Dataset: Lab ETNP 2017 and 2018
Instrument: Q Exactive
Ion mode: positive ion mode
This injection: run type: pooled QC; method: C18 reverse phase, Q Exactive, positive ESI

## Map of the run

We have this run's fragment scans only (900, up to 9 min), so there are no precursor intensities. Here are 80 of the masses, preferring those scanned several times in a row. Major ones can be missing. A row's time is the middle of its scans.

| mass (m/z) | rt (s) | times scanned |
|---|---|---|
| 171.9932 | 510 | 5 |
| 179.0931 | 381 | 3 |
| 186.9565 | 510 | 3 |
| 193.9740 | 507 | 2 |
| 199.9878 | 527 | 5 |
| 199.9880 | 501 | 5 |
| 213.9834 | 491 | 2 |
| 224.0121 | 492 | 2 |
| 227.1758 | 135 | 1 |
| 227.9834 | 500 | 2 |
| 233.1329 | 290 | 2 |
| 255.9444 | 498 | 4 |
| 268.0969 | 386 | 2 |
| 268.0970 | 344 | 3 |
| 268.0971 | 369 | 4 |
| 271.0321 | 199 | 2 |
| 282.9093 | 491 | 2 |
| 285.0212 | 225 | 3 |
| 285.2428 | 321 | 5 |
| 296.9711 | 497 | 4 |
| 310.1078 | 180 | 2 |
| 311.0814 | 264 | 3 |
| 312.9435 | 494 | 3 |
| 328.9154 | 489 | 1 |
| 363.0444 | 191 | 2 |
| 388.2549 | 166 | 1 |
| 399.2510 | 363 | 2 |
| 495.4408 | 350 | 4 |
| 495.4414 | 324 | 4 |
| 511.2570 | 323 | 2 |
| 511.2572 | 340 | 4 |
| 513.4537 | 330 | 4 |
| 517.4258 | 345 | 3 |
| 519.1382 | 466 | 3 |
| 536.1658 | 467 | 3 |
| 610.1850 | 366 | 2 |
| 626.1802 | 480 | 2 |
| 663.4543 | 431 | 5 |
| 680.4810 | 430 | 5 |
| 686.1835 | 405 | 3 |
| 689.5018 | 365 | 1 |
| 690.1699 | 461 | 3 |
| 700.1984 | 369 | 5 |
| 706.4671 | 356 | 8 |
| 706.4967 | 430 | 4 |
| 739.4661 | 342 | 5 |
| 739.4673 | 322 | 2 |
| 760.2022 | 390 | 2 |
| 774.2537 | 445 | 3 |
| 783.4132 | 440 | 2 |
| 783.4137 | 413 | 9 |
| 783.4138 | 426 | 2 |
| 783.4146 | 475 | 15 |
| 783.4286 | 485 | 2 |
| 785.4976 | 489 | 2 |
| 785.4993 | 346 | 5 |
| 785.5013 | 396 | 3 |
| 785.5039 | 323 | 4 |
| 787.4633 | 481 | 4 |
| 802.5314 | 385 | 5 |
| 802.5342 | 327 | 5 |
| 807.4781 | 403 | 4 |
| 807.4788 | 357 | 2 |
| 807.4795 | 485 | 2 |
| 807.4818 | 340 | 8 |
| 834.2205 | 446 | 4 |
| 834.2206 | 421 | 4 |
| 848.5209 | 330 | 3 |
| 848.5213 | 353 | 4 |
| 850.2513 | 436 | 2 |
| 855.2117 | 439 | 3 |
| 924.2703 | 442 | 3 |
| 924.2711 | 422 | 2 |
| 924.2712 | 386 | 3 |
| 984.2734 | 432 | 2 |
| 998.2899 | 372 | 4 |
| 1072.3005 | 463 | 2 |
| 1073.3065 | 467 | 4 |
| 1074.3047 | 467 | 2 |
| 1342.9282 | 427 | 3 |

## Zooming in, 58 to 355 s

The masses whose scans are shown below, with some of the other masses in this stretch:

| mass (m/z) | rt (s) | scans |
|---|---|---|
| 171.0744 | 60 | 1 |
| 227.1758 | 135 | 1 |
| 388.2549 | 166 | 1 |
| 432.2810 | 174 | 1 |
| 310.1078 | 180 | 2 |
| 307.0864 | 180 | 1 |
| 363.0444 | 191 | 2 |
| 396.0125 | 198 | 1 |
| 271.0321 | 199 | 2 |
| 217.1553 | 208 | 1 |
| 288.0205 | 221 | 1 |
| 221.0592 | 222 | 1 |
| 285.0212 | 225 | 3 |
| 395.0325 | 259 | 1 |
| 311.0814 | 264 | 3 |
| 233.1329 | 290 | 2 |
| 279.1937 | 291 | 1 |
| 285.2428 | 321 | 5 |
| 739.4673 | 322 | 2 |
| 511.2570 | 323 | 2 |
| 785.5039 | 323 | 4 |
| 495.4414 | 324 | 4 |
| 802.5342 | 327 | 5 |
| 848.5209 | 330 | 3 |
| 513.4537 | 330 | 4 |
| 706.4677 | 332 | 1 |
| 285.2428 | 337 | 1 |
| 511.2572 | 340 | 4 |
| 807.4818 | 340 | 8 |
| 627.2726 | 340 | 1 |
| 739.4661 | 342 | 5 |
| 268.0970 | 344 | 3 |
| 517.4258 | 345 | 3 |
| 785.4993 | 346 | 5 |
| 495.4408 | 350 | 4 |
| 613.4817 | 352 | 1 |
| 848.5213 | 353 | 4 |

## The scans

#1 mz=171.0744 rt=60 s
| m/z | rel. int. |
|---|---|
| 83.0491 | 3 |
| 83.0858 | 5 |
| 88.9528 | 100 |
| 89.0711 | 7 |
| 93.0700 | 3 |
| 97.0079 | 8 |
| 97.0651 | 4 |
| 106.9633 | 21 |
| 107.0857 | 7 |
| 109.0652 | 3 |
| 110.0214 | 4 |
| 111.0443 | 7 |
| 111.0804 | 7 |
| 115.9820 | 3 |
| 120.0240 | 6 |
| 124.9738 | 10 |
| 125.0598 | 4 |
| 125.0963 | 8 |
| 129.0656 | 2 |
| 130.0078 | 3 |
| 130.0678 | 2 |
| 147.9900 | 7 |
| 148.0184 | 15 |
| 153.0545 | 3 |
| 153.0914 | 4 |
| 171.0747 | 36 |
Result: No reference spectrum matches. Formula: undetermined. Fragments with one fitting formula: 89.0711 C3H9N2O+.

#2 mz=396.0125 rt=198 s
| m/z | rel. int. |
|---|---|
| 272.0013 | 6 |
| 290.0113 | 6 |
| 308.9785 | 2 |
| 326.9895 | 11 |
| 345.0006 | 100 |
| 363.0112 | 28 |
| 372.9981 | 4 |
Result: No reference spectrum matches. Ranked ion formulas (unconfirmed): C15H11FN3O5S2+, score 0.26.

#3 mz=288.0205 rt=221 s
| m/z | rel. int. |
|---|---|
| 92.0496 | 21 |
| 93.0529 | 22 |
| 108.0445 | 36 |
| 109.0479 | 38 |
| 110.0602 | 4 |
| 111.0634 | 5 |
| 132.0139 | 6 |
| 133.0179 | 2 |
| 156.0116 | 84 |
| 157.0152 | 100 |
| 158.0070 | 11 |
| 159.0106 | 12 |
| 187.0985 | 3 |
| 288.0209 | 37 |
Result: [M+H]+ of C10H10ClN3O3S; a weak lead is Cc1onc(NS(=O)(=O)c2ccc(N)cc2)c1Cl or something close to it. Confidence 0.52.
Possible structures for C10H10ClN3O3S [M+H]+ (probability):
  Cc1onc(NS(=O)(=O)c2ccc(N)cc2)c1Cl 0.42
  something else 0.58
Fragment ions:
  92.0496 C6H6N+
  108.0445 C6H6NO+
  110.0602 C6H8NO+
  156.0116 C6H6NO2S+
  159.0106 C6H7O3S+
  288.0209 precursor

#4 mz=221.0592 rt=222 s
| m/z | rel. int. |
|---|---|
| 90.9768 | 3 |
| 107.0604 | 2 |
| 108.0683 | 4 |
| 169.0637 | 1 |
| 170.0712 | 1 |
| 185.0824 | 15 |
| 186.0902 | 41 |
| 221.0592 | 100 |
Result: Ion C10H10ClN4+, likely [M+H]+ of C10H9ClN4; structure open. Confidence 0.76.
Possible structures for C10H9ClN4 [M+H]+ (probability):
  4-N-(6-chloropyridazin-3-yl)benzene-1,4-diamine, Nc1ccc(Nc2ccc(Cl)nn2)cc1 0.22
  Nc1ccc(Nc2nccc(Cl)n2)cc1 (in silico) 0.03
  something else 0.75
Fragment ions:
  185.0824 C10H9N4+ (HCl lost)
  186.0902 C10H10N4+•
  221.0592 precursor

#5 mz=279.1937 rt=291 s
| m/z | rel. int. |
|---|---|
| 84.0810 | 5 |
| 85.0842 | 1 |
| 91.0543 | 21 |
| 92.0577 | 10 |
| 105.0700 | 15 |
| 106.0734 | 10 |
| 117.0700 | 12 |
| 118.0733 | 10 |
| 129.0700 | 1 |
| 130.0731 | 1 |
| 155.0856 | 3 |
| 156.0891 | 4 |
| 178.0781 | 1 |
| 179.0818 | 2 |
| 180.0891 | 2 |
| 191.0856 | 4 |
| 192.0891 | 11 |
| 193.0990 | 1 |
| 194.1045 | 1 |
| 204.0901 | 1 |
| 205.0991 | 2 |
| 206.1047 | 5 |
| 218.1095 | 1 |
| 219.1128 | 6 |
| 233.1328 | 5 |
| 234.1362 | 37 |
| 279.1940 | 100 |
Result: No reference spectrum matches. Formula: undetermined. Neutral losses: C2H7N to 234.1362. Fragments with one fitting formula: 117.0700 C9H9+, 105.0700 C8H9+, 91.0543 C7H7+, 84.0810 C5H10N+. Often a marker: 91.0543 (benzyl or tropylium); isomers are possible.

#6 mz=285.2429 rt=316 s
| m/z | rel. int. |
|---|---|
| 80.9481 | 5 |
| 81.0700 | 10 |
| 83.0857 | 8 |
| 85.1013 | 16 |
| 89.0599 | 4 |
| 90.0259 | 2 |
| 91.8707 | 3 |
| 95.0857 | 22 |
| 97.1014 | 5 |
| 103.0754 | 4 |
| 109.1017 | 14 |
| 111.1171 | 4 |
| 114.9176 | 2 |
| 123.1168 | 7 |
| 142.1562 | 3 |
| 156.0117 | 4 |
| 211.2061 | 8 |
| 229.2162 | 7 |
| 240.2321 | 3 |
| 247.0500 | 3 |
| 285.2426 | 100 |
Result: Tentatively the lipid MG 14:0 (C17H34O4, [M+H-H2O]+). Confidence 0.67.
Fragment ions:
  81.0700 C6H9+
  83.0857 C6H11+
  85.1013 C6H13+
  95.0857 C7H11+
  97.1014 C7H13+
  103.0754 C5H11O2+
  109.1017 C8H13+
  111.1171 C8H15+
  123.1168 C9H15+
  211.2061 C14H27O+ (C3H6O2 lost)
  229.2162 C14H29O2+ (C3H4O lost)
  285.2426 precursor

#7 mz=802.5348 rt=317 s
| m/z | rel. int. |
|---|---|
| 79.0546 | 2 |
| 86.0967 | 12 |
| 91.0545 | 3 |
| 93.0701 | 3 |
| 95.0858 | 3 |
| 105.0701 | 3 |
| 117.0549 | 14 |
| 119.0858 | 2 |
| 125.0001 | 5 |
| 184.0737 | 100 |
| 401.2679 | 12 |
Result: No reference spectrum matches. Formula: undetermined. Fragments with one fitting formula: 117.0549 C5H9O3+, 86.0967 C5H12N+.

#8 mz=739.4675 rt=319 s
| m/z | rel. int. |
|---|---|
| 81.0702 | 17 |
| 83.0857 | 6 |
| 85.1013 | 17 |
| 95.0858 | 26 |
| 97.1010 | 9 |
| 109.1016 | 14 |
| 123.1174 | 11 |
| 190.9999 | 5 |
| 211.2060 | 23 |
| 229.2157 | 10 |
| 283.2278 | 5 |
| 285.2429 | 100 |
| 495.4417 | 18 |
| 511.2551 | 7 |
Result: Tentatively the lipid SQDG 28:0 (C37H70O12S, [M+H]+). Confidence 0.53.
Fragment ions:
  81.0702 C6H9+
  83.0857 C6H11+
  85.1013 C6H13+
  95.0858 C7H11+
  97.1010 C7H13+
  109.1016 C8H13+
  123.1174 C9H15+
  211.2060 C14H27O+
  229.2157 C14H29O2+
  283.2278 C17H31O3+
  285.2429 C17H33O3+
  495.4417 C31H59O4+

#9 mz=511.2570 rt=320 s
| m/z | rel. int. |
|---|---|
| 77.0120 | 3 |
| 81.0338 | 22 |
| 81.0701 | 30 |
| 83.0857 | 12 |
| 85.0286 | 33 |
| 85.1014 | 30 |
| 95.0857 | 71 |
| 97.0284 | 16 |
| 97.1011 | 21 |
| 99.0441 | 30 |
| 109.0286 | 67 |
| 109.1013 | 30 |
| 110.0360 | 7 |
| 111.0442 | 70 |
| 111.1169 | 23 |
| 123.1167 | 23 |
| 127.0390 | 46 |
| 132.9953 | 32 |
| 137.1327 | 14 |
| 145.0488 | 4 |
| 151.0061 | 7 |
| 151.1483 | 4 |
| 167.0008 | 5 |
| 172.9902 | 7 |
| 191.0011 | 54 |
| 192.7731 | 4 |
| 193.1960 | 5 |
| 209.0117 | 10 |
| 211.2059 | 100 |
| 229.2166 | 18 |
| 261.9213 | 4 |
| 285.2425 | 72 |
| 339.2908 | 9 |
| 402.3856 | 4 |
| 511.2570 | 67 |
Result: Tentatively the lipid SQMG 14:0 (C23H44O11S, [M+H-H2O]+). Confidence 0.50.
Fragment ions:
  81.0338 C5H5O+
  81.0701 C6H9+
  83.0857 C6H11+
  85.0286 C4H5O2+
  85.1014 C6H13+
  95.0857 C7H11+
  97.0284 C5H5O2+
  97.1011 C7H13+
  99.0441 C5H7O2+
  109.0286 C6H5O2+
  109.1013 C8H13+
  111.0442 C6H7O2+
  111.1169 C8H15+
  123.1167 C9H15+
  127.0390 C6H7O3+
  132.9953 C4H5O3S+
  137.1327 C10H17+
  145.0488 C6H9O4+
  151.0061 C4H7O4S+
  167.0008 C4H7O5S+
  172.9902 C6H5O4S+
  191.0011 C6H7O5S+
  193.1960 C14H25+
  209.0117 C6H9O6S+
  211.2059 C14H27O+
  229.2166 C14H29O2+
  285.2425 C17H33O3+
  339.2908 C21H39O3+
  511.2570 precursor

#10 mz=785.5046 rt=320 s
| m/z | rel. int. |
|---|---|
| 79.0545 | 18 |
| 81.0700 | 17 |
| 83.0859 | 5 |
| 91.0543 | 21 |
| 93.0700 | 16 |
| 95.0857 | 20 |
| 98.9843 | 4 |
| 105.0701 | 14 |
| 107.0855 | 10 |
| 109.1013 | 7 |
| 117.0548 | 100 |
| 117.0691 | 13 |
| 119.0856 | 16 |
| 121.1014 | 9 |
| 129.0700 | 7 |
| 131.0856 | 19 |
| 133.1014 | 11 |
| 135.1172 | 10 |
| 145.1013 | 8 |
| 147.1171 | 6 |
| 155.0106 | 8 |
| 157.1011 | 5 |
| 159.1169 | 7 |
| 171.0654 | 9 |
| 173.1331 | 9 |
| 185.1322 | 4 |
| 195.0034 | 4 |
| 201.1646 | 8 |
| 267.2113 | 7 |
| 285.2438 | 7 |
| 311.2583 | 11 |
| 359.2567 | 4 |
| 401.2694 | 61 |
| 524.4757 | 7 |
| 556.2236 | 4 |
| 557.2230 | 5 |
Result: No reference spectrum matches. Formula: undetermined. Fragments with one fitting formula: 173.1331 C13H17+, 171.0654 C8H11O4+, 159.1169 C12H15+, 147.1171 C11H15+, 145.1013 C11H13+, 135.1172 C10H15+, 133.1014 C10H13+, 131.0856 C10H11+, 129.0700 C10H9+, 121.1014 C9H13+, 119.0856 C9H11+, 117.0548 C5H9O3+, 109.1013 C8H13+, 107.0855 C8H11+, 105.0701 C8H9+, 95.0857 C7H11+, 93.0700 C7H9+, 91.0543 C7H7+, 83.0859 C6H11+, 81.0700 C6H9+, 79.0545 C6H7+. Often a marker: 91.0543 (benzyl or tropylium); isomers are possible.

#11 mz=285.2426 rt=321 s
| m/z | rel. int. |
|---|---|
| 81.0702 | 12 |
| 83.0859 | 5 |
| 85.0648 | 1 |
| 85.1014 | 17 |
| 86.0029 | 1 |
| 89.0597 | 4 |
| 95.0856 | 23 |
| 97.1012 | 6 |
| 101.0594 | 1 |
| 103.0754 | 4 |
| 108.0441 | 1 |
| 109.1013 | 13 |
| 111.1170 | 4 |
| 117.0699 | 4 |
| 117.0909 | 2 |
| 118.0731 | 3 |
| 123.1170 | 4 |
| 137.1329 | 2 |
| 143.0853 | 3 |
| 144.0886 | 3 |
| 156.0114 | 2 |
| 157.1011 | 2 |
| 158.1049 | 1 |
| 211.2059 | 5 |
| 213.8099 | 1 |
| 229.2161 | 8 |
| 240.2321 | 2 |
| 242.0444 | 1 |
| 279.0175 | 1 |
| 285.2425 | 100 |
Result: Tentatively the lipid MG 14:0 (C17H34O4, [M+H-H2O]+). Confidence 0.67.
Fragment ions:
  81.0702 C6H9+
  83.0859 C6H11+
  85.0648 C5H9O+
  85.1014 C6H13+
  95.0856 C7H11+
  97.1012 C7H13+
  101.0594 C5H9O2+
  103.0754 C5H11O2+
  109.1013 C8H13+
  111.1170 C8H15+
  117.0699 C9H9+
  117.0909 C6H13O2+
  123.1170 C9H15+
  137.1329 C10H17+
  211.2059 C14H27O+ (C3H6O2 lost)
  229.2161 C14H29O2+ (C3H4O lost)
  285.2425 precursor

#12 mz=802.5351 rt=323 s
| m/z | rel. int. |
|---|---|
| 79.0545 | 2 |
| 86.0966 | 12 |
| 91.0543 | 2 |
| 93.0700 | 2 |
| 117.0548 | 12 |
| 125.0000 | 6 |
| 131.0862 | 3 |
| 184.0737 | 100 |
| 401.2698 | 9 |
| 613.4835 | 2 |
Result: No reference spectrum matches. Formula: undetermined. Fragments with one fitting formula: 117.0548 C5H9O3+, 86.0966 C5H12N+.

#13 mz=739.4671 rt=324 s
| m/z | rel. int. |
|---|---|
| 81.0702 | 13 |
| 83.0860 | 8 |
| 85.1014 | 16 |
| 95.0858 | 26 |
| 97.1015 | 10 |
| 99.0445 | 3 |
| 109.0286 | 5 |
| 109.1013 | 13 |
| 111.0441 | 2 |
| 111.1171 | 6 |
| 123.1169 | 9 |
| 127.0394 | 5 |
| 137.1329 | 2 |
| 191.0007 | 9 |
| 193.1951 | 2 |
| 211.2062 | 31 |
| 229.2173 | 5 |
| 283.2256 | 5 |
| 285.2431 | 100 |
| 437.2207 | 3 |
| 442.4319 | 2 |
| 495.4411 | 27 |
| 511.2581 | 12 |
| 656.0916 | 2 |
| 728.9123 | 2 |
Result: Tentatively the lipid SQDG 28:0 (C37H70O12S, [M+H]+). Confidence 0.53.
Fragment ions:
  81.0702 C6H9+
  83.0860 C6H11+
  85.1014 C6H13+
  95.0858 C7H11+
  97.1015 C7H13+
  109.0286 C6H5O2+
  109.1013 C8H13+
  111.1171 C8H15+
  123.1169 C9H15+
  127.0394 C6H7O3+
  191.0007 C6H7O5S+
  211.2062 C14H27O+
  229.2173 C14H29O2+
  285.2431 C17H33O3+
  495.4411 C31H59O4+
  511.2581 C23H43O10S+

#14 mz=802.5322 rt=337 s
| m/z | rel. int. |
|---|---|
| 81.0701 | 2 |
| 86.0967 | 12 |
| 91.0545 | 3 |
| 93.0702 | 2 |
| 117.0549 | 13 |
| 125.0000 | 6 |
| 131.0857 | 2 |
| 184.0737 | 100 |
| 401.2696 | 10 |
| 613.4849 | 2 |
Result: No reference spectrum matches. Formula: undetermined. Fragments with one fitting formula: 117.0549 C5H9O3+, 86.0967 C5H12N+.

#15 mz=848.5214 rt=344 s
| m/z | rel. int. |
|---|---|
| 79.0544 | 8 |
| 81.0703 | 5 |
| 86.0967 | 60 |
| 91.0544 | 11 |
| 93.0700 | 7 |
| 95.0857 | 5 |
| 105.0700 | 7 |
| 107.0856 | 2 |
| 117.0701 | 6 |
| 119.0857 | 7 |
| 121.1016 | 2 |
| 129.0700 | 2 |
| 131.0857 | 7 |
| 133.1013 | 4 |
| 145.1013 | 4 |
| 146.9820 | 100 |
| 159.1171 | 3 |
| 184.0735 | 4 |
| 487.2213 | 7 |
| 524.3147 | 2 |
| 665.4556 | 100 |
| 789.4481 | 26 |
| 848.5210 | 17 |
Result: Ion C48H76NNaO8P+, likely [M+Na]+ of C48H76NO8P; structure open. Confidence 0.95. Likely class: Glycerophospholipids.
Fragment ions:
  79.0544 C6H7+
  81.0703 C6H9+
  86.0967 C5H12N+
  91.0544 C7H7+
  93.0700 C7H9+
  95.0857 C7H11+
  105.0700 C8H9+
  117.0701 C9H9+
  119.0857 C9H11+
  131.0857 C10H11+
  133.1013 C10H13+
  146.9820 C2H5NaO4P+
  789.4481 C45H67NaO8P+ (C3H9N lost)
  848.5210 precursor

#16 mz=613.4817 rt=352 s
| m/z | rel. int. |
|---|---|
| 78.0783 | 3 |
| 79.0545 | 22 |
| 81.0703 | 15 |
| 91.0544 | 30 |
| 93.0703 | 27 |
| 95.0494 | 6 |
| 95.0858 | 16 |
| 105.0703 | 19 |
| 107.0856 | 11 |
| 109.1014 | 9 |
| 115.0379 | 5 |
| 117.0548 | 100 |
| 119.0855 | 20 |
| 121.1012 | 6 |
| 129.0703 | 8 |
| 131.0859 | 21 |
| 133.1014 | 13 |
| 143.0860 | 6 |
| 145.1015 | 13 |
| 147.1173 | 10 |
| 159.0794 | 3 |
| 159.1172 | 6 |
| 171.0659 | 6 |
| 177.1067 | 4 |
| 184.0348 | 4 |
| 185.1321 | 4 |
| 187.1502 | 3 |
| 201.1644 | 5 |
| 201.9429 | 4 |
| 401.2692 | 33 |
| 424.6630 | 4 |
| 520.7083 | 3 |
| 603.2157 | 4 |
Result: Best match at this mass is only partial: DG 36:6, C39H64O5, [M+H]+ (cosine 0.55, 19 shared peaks). Formula: undetermined. Fragments with one fitting formula: 171.0659 C8H11O4+, 159.1172 C12H15+, 147.1173 C11H15+, 145.1015 C11H13+, 143.0860 C11H11+, 133.1014 C10H13+, 131.0859 C10H11+, 129.0703 C10H9+, 121.1012 C9H13+, 119.0855 C9H11+, 117.0548 C5H9O3+, 109.1014 C8H13+, 107.0856 C8H11+, 105.0703 C8H9+, 95.0858 C7H11+, 95.0494 C6H7O+, 93.0703 C7H9+, 91.0544 C7H7+, 81.0703 C6H9+, 79.0545 C6H7+. Often a marker: 91.0544 (benzyl or tropylium); isomers are possible.

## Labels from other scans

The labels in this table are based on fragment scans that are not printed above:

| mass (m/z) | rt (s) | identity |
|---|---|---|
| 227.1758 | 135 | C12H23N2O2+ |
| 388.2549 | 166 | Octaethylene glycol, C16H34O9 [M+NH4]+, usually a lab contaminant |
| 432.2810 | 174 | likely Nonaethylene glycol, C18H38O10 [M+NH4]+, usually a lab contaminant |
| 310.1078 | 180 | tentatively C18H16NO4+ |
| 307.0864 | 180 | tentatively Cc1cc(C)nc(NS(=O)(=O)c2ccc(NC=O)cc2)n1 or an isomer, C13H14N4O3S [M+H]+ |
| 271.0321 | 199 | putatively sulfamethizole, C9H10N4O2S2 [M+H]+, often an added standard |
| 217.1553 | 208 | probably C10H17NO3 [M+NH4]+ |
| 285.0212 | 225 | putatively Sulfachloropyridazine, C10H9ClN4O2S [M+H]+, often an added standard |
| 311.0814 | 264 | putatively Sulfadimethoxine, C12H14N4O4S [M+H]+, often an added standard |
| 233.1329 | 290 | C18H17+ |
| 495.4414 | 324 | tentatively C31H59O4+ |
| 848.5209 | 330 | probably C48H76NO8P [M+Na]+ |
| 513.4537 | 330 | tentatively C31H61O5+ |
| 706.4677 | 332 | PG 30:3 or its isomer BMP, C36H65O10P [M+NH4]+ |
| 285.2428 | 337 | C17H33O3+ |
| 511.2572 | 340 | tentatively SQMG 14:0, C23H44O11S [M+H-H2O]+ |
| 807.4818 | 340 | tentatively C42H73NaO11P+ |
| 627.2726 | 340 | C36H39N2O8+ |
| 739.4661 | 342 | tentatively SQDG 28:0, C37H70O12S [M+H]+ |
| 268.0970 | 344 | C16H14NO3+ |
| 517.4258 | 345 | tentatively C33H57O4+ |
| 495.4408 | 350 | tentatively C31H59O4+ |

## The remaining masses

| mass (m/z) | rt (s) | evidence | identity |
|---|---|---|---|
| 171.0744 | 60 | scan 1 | no label |
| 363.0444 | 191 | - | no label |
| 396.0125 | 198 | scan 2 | no label |
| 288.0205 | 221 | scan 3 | tentatively Cc1onc(NS(=O)(=O)c2ccc(N)cc2)c1Cl or an isomer, C10H10ClN3O3S [M+H]+, often an added standard |
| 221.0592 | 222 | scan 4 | probably C10H9ClN4 [M+H]+ |
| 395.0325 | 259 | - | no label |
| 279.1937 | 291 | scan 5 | no label |
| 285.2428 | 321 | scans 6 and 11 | tentatively MG 14:0, C17H34O4 [M+H-H2O]+ |
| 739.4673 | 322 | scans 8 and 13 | tentatively SQDG 28:0, C37H70O12S [M+H]+ |
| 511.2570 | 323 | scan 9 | tentatively SQMG 14:0, C23H44O11S [M+H-H2O]+ |
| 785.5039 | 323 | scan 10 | no label |
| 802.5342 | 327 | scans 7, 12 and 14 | no label |
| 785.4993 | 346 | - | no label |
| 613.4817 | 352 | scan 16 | no label |
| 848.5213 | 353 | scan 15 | probably C48H76NO8P [M+Na]+ |